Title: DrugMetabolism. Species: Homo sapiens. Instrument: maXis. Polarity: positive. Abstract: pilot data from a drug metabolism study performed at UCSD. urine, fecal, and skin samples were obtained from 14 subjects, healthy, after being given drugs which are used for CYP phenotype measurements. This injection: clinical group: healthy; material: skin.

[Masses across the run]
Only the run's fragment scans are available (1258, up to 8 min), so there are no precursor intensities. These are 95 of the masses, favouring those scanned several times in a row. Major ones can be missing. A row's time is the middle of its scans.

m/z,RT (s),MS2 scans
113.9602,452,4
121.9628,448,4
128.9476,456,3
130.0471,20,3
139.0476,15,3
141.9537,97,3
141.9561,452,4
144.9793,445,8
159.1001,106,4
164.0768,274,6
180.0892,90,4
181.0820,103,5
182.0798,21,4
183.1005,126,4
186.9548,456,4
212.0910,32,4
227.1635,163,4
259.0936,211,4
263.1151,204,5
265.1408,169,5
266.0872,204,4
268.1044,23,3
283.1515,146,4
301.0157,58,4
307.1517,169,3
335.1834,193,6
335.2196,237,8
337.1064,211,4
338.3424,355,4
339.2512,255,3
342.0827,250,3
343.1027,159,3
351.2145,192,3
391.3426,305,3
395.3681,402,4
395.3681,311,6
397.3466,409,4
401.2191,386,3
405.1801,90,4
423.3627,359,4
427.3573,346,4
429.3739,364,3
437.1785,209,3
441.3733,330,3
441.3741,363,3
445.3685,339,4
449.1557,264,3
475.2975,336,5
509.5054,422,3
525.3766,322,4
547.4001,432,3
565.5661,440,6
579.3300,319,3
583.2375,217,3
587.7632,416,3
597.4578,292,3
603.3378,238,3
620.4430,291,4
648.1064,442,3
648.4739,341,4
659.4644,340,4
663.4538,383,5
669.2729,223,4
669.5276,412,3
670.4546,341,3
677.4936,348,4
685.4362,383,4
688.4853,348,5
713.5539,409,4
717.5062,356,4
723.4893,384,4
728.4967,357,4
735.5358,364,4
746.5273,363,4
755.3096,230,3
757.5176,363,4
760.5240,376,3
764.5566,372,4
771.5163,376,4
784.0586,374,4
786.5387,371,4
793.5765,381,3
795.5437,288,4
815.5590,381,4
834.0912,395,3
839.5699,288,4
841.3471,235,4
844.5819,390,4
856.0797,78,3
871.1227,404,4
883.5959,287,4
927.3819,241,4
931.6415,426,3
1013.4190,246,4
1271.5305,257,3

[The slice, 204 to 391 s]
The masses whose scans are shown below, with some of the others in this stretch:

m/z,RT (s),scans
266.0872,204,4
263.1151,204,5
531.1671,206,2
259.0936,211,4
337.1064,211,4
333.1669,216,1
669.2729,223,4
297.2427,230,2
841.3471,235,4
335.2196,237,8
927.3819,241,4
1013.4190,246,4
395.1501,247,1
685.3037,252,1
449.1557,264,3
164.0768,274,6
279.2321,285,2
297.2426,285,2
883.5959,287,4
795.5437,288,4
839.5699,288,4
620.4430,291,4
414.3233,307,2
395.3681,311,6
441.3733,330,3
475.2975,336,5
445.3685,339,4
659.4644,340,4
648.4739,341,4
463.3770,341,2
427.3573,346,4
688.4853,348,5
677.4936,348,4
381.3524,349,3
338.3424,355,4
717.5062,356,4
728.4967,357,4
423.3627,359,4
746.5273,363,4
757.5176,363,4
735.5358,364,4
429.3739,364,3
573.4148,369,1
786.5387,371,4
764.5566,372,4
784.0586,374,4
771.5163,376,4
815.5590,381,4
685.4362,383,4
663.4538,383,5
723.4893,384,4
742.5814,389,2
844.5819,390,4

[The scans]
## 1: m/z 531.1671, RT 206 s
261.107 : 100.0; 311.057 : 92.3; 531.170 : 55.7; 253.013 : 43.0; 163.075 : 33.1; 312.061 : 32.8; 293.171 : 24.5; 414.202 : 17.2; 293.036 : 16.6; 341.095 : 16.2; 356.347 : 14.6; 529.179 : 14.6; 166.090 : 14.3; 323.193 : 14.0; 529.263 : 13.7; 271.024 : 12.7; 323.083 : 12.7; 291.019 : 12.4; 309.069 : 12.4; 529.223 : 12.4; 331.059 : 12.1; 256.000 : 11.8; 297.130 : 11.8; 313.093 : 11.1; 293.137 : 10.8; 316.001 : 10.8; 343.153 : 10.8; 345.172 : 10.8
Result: Formula candidates: C27H33O7P2+ 0.20.

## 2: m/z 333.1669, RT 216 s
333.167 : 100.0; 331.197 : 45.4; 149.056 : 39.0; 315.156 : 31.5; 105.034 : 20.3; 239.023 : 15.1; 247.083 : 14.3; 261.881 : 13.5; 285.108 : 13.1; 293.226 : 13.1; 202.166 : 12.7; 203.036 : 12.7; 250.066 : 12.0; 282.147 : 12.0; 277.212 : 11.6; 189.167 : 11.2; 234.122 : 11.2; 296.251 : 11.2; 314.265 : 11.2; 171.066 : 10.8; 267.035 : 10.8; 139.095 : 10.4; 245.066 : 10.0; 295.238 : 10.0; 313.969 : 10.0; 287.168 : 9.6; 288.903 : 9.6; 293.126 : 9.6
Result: Mass differences fit H2O to 315.156.

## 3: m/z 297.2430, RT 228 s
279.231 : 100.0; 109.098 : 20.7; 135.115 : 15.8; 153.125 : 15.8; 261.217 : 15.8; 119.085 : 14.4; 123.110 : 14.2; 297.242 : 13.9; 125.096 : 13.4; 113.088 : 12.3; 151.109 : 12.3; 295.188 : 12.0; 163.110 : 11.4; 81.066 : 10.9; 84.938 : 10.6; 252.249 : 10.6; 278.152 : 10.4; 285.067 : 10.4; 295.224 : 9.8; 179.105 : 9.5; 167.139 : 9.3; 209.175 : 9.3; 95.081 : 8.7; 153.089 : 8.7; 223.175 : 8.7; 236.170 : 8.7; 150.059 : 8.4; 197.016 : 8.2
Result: The ion is C18H33O3+. Confidence 0.95.
Peak formulas, by exact mass: 119.085 C9H11+ | 125.096 C8H13O+ | 135.115 C10H15+ | 153.089 C9H13O2+ | 153.125 C10H17O+ | 163.110 C11H15O+ | 279.231 C18H31O2+ | 297.242 precursor

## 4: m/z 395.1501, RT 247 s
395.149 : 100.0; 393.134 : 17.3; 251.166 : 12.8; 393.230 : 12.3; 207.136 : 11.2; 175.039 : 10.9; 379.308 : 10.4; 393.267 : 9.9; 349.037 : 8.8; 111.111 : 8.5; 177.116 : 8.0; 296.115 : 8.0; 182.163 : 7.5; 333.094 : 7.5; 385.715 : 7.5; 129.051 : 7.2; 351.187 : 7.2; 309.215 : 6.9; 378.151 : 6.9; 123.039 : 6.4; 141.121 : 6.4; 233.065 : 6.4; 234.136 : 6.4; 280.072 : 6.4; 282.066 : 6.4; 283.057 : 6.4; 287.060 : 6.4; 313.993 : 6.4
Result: Best ion formula, uncertain: C21H24NaO6+. This scan alone may not settle the call.

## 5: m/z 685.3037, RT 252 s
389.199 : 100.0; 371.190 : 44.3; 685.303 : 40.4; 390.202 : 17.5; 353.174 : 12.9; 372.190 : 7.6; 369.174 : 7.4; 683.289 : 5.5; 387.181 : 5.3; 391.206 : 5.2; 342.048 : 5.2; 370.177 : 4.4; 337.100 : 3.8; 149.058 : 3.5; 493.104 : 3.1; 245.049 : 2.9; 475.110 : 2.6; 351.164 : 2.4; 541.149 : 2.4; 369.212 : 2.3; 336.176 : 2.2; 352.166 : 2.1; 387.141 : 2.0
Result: Formula candidates: C33H49O15+ 0.23.

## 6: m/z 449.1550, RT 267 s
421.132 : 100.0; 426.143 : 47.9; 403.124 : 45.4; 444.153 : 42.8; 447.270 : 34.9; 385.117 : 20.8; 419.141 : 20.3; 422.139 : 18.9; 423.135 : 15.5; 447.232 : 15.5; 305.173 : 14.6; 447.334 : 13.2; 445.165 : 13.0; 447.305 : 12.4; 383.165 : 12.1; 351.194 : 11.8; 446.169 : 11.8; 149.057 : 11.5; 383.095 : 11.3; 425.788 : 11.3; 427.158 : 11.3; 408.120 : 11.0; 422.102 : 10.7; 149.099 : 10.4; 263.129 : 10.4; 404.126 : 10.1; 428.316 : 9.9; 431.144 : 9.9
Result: Mass differences fit HCN to 422.139, CH2O to 419.141.

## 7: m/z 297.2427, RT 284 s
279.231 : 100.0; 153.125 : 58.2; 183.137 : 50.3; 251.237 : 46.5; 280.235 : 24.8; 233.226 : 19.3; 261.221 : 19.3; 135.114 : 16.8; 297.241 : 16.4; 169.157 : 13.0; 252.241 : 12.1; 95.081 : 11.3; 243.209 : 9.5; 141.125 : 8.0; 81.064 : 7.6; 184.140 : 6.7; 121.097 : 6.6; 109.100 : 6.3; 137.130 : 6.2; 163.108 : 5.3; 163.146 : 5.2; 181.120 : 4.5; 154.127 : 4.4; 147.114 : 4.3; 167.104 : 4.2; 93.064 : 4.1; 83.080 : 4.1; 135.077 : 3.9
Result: Likely formula C18H32O3 ([M+H]+, ion C18H33O3+). Confidence 0.86.
Peak formulas, by exact mass: 109.100 C8H13+ | 141.125 C9H17O+ | 153.125 C10H17O+ | 163.146 C12H19+ | 169.157 C11H21O+ | 181.120 C11H17O2+ | 183.137 C11H19O2+ | 233.226 C17H29+ | 243.209 C18H27+ | 251.237 C17H31O+ | 261.221 C18H29O+ | 279.231 C18H31O2+ | 297.241 precursor

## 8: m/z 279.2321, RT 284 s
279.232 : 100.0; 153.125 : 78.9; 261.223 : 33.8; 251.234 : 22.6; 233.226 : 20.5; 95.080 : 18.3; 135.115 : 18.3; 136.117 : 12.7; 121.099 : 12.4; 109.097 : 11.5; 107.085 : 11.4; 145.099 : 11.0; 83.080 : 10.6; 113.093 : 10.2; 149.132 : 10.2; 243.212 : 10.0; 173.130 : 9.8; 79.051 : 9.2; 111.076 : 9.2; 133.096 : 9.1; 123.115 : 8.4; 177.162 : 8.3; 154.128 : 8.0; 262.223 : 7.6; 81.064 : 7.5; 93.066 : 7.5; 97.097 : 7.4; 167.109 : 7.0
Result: Elutes with scan 7, and together they fit one molecule, C18H32O3, as [M+H]+ there and [M+H-H2O]+ here. That would make the ion C18H31O2+.
Peak formulas, by exact mass: 107.085 C8H11+ | 121.099 C9H13+ | 123.115 C9H15+ | 135.115 C10H15+ | 149.132 C11H17+ | 153.125 C10H17O+ | 177.162 C13H21+ | 233.226 C17H29+ | 243.212 C18H27+ | 251.234 C17H31O+ | 279.232 precursor

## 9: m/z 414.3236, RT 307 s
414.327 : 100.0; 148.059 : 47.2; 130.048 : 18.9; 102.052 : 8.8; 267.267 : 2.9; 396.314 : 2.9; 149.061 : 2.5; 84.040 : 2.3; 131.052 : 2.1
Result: Glu-C18:0, C23H43NO5, [M+H]+, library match (level 2). SMILES CCCCCCCCCCCCCCCCCC(=O)NC(CCC(=O)O)C(=O)O Chain isomers are possible.
Peak formulas, by exact mass: 130.048 C5H8NO3+ | 148.059 C5H10NO4+ | 267.267 C18H35O+

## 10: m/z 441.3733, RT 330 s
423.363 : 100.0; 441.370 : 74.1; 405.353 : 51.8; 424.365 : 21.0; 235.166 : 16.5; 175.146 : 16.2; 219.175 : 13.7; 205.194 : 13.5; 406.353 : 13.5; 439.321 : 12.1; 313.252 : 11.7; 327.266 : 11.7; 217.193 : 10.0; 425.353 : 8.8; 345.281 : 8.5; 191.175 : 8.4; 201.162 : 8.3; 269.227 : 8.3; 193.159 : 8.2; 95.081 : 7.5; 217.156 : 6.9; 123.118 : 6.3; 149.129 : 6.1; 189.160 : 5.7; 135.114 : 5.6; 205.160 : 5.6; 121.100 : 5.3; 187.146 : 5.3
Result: The ion is C30H49O2+. Confidence 1.00.
Peak formulas, by exact mass: 121.100 C9H13+ | 175.146 C13H19+ | 187.146 C14H19+ | 193.159 C13H21O+ | 201.162 C15H21+ | 205.194 C15H25+ | 217.156 C15H21O+ | 217.193 C16H25+ | 219.175 C15H23O+ | 235.166 C15H23O2+ | 269.227 C20H29+ | 313.252 C22H33O+ | 327.266 C23H35O+ | 405.353 C30H45+ | 423.363 C30H47O+ | 441.370 precursor

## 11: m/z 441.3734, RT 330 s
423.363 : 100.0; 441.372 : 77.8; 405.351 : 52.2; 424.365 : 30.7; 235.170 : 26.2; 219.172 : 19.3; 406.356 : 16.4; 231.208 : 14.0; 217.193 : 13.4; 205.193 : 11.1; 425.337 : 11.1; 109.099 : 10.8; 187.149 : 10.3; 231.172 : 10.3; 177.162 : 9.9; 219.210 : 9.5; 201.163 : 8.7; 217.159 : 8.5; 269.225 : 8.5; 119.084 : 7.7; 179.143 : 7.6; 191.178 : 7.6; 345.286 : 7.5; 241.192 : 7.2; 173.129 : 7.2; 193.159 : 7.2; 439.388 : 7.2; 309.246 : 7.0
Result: The ion is C30H49O2+. Confidence 1.00.
Peak formulas, by exact mass: 109.099 C8H13+ | 119.084 C9H11+ | 177.162 C13H21+ | 179.143 C12H19O+ | 191.178 C14H23+ | 193.159 C13H21O+ | 201.163 C15H21+ | 205.193 C15H25+ | 217.159 C15H21O+ | 217.193 C16H25+ | 219.172 C15H23O+ | 219.210 C16H27+ | 231.172 C16H23O+ | 231.208 C17H27+ | 235.170 C15H23O2+ | 241.192 C18H25+ | 269.225 C20H29+ | 405.351 C30H45+ | 423.363 C30H47O+ | 425.337 C29H45O2+ | 441.372 precursor

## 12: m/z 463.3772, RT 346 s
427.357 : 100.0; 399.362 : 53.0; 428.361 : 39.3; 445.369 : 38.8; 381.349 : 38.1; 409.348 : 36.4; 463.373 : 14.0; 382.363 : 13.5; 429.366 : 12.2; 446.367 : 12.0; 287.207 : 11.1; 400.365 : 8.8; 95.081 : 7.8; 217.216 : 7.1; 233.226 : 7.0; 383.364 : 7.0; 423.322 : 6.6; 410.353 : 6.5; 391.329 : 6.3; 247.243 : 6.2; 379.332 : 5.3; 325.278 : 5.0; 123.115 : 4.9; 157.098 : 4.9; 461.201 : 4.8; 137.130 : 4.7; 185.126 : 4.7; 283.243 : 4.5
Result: The ion is C29H51O4+. Confidence 1.00.
Peak formulas, by exact mass: 123.115 C9H15+ | 217.216 C13H29O2+ | 233.226 C17H29+ | 247.243 C18H31+ | 379.332 C28H43+ | 381.349 C28H45+ | 383.364 C28H47+ | 399.362 C28H47O+ | 409.348 C29H45O+ | 427.357 C29H47O2+ | 445.369 C29H49O3+ | 463.373 precursor

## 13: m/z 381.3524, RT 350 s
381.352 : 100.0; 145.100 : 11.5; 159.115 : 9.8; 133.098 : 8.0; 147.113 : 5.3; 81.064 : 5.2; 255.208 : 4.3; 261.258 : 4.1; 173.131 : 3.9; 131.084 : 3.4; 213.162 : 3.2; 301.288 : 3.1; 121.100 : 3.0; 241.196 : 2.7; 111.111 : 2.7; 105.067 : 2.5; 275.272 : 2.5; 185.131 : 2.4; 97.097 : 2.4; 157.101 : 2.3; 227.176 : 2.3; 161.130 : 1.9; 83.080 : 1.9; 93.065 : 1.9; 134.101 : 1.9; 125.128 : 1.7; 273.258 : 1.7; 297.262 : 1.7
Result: The ion is C28H45+. Confidence 0.95. Likely class: Steroids and steroid derivatives.
Peak formulas, by exact mass: 121.100 C9H13+ | 131.084 C10H11+ | 145.100 C11H13+ | 157.101 C12H13+ | 159.115 C12H15+ | 173.131 C13H17+ | 185.131 C14H17+ | 213.162 C16H21+ | 227.176 C17H23+ | 241.196 C18H25+ | 255.208 C19H27+ | 261.258 C19H33+ | 273.258 C20H33+ | 275.272 C20H35+ | 301.288 C22H37+ | 381.352 precursor

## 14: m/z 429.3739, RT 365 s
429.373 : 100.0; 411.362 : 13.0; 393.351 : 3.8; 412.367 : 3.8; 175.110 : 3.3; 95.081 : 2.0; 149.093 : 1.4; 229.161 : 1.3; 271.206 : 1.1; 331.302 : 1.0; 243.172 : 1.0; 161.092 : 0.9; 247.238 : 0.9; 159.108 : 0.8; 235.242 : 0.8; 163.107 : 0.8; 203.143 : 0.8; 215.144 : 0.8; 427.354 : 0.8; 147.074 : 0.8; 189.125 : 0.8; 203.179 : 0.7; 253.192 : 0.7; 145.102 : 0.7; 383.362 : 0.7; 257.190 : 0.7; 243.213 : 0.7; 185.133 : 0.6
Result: The ion is C29H49O2+. Confidence 0.93.
Peak formulas, by exact mass: 145.102 C11H13+ | 175.110 C12H15O+ | 185.133 C14H17+ | 189.125 C13H17O+ | 203.143 C14H19O+ | 203.179 C15H23+ | 215.144 C15H19O+ | 235.242 C17H31+ | 243.172 C17H23O+ | 247.238 C18H31+ | 257.190 C18H25O+ | 271.206 C19H27O+ | 383.362 C28H47+ | 393.351 C29H45+ | 411.362 C29H47O+ | 429.373 precursor

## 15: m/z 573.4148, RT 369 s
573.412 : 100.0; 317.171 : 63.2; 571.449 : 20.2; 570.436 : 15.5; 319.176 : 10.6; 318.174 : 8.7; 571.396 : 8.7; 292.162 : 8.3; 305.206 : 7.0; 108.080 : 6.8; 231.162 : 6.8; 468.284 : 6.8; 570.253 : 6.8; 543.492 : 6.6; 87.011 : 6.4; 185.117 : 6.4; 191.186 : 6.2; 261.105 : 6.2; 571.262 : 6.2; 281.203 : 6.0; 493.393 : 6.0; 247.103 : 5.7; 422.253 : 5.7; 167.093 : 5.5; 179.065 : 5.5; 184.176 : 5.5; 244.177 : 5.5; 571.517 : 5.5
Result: Best ion formula, uncertain: C33H58NaO6+. This scan alone may not settle the call.

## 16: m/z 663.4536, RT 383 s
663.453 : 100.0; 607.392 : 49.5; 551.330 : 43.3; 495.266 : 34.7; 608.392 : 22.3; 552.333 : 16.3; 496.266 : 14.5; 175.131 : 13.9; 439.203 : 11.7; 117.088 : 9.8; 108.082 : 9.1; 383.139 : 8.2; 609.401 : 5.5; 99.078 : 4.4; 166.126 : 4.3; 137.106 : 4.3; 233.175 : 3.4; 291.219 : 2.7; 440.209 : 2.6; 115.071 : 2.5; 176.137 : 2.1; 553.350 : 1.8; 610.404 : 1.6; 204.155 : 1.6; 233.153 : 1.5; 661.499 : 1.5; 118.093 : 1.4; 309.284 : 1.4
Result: Tentative: Tris(2,4-di-tert-butylphenyl)phosphate (C42H63O4P, [M+H]+), CC(C)(C)c1ccc(OP(=O)(Oc2ccc(C(C)(C)C)cc2C(C)(C)C)Oc2ccc(C(C)(C)C)cc2C(C)(C)C)c(C(C)(C)C)c1, or a close isomer. Compound class: Organic phosphoric acids and derivatives.
Peak formulas, by exact mass: 383.139 C22H24O4P+ | 439.203 C26H32O4P+ | 495.266 C30H40O4P+ | 551.330 C34H48O4P+ | 607.392 C38H56O4P+ | 609.401 C38H58O4P+ | 663.453 precursor

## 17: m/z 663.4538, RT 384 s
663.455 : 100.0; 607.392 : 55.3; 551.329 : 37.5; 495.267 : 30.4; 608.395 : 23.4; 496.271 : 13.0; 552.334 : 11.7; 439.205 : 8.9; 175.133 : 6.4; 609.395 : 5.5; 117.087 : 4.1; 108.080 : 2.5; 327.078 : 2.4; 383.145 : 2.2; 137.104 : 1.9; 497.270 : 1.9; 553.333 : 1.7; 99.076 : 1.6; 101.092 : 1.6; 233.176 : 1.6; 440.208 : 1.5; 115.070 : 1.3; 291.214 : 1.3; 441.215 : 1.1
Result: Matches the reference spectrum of Tris(2,4-di-tert-butylphenyl)phosphate. Formula C42H63O4P, ion [M+H]+, structure CC(C)(C)c1ccc(OP(=O)(Oc2ccc(C(C)(C)C)cc2C(C)(C)C)Oc2ccc(C(C)(C)C)cc2C(C)(C)C)c(C(C)(C)C)c1.
Peak formulas, by exact mass: 439.205 C26H32O4P+ | 441.215 C26H34O4P+ | 495.267 C30H40O4P+ | 551.329 C34H48O4P+ | 607.392 C38H56O4P+ | 663.455 precursor

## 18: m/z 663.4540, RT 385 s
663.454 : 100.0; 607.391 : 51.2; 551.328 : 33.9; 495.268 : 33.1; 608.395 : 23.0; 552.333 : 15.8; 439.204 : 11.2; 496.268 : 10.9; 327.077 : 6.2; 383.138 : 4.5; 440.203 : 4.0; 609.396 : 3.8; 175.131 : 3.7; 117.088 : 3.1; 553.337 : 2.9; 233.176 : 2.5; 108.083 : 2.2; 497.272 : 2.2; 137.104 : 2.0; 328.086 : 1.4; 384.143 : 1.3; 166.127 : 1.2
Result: [M+H]+, C42H63O4P, CC(C)(C)c1ccc(OP(=O)(Oc2ccc(C(C)(C)C)cc2C(C)(C)C)Oc2ccc(C(C)(C)C)cc2C(C)(C)C)c(C(C)(C)C)c1, Tris(2,4-di-tert-butylphenyl)phosphate [level 2].
Peak formulas, by exact mass: 383.138 C22H24O4P+ | 439.204 C26H32O4P+ | 495.268 C30H40O4P+ | 551.328 C34H48O4P+ | 607.391 C38H56O4P+ | 663.454 precursor

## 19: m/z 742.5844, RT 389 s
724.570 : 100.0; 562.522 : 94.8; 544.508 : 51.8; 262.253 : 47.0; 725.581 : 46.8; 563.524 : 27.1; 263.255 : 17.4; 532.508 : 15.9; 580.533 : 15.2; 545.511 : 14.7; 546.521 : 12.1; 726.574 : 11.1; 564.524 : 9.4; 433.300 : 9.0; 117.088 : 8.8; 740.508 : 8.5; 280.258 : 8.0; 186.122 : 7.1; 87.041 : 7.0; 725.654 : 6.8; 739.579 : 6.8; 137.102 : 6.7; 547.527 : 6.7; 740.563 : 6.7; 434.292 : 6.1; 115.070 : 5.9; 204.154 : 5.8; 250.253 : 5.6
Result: Likely formula C42H79NO9 ([M+H]+, ion C42H80NO9+). Confidence 0.96. Likely class: Sphingolipids.
Peak formulas, by exact mass: 250.253 C17H32N+ | 262.253 C18H32N+ | 532.508 C35H66NO2+ | 544.508 C36H66NO2+ | 546.521 C36H68NO2+ | 547.527 C40H67+ | 562.522 C36H68NO3+ | 580.533 C36H70NO4+ | 724.570 C42H78NO8+

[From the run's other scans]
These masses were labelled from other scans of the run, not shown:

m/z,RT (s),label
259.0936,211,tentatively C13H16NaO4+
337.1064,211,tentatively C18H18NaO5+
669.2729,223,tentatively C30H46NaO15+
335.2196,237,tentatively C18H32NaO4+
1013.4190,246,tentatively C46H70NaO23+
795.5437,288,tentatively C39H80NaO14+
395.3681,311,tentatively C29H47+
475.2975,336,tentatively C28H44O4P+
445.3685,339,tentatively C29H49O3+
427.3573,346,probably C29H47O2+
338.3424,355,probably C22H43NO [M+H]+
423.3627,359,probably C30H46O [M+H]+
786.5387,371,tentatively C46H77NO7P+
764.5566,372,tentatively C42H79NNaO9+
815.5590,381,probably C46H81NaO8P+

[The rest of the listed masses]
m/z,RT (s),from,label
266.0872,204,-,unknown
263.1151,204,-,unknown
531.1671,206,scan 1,unknown
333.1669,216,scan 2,unknown
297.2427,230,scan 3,C18H33O3+
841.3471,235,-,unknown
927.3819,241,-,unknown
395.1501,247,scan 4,tentatively C21H24NaO6+
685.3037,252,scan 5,unknown
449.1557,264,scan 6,unknown
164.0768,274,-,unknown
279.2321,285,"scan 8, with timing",probably [M+H-H2O]+ of the molecule that gives 297.2426 (C18H32O3)
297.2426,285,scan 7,probably C18H32O3 [M+H]+
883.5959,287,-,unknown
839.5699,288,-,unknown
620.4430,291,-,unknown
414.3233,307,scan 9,"putatively Glu-C18:0 or an isomer, C23H43NO5 [M+H]+"
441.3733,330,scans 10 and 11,C30H49O2+
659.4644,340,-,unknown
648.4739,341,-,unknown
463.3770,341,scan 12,C29H51O4+
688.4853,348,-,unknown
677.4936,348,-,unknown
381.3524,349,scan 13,C28H45+
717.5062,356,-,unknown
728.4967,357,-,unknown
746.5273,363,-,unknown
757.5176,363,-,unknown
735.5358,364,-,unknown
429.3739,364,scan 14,C29H49O2+
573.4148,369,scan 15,tentatively C33H58NaO6+
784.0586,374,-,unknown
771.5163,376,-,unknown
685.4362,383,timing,"probably [M+Na]+ of the molecule that gives 663.4538 (putatively Tris(2,4-di-tert-butylphenyl)phosphate), usually a lab contaminant"
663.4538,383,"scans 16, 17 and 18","putatively Tris(2,4-di-tert-butylphenyl)phosphate, C42H63O4P [M+H]+, usually a lab contaminant"
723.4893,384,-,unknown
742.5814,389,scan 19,probably C42H79NO9 [M+H]+
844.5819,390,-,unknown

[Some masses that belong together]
- At 285 s, 2 masses probably come from one molecule, C18H32O3: 297.2426 [M+H]+ and 279.2321 [M+H-H2O]+.
- At 383 s, 2 masses probably come from one molecule, putatively Tris(2,4-di-tert-butylphenyl)phosphate (C42H63O4P), usually a lab contaminant: 663.4538 [M+H]+ and 685.4362 [M+Na]+.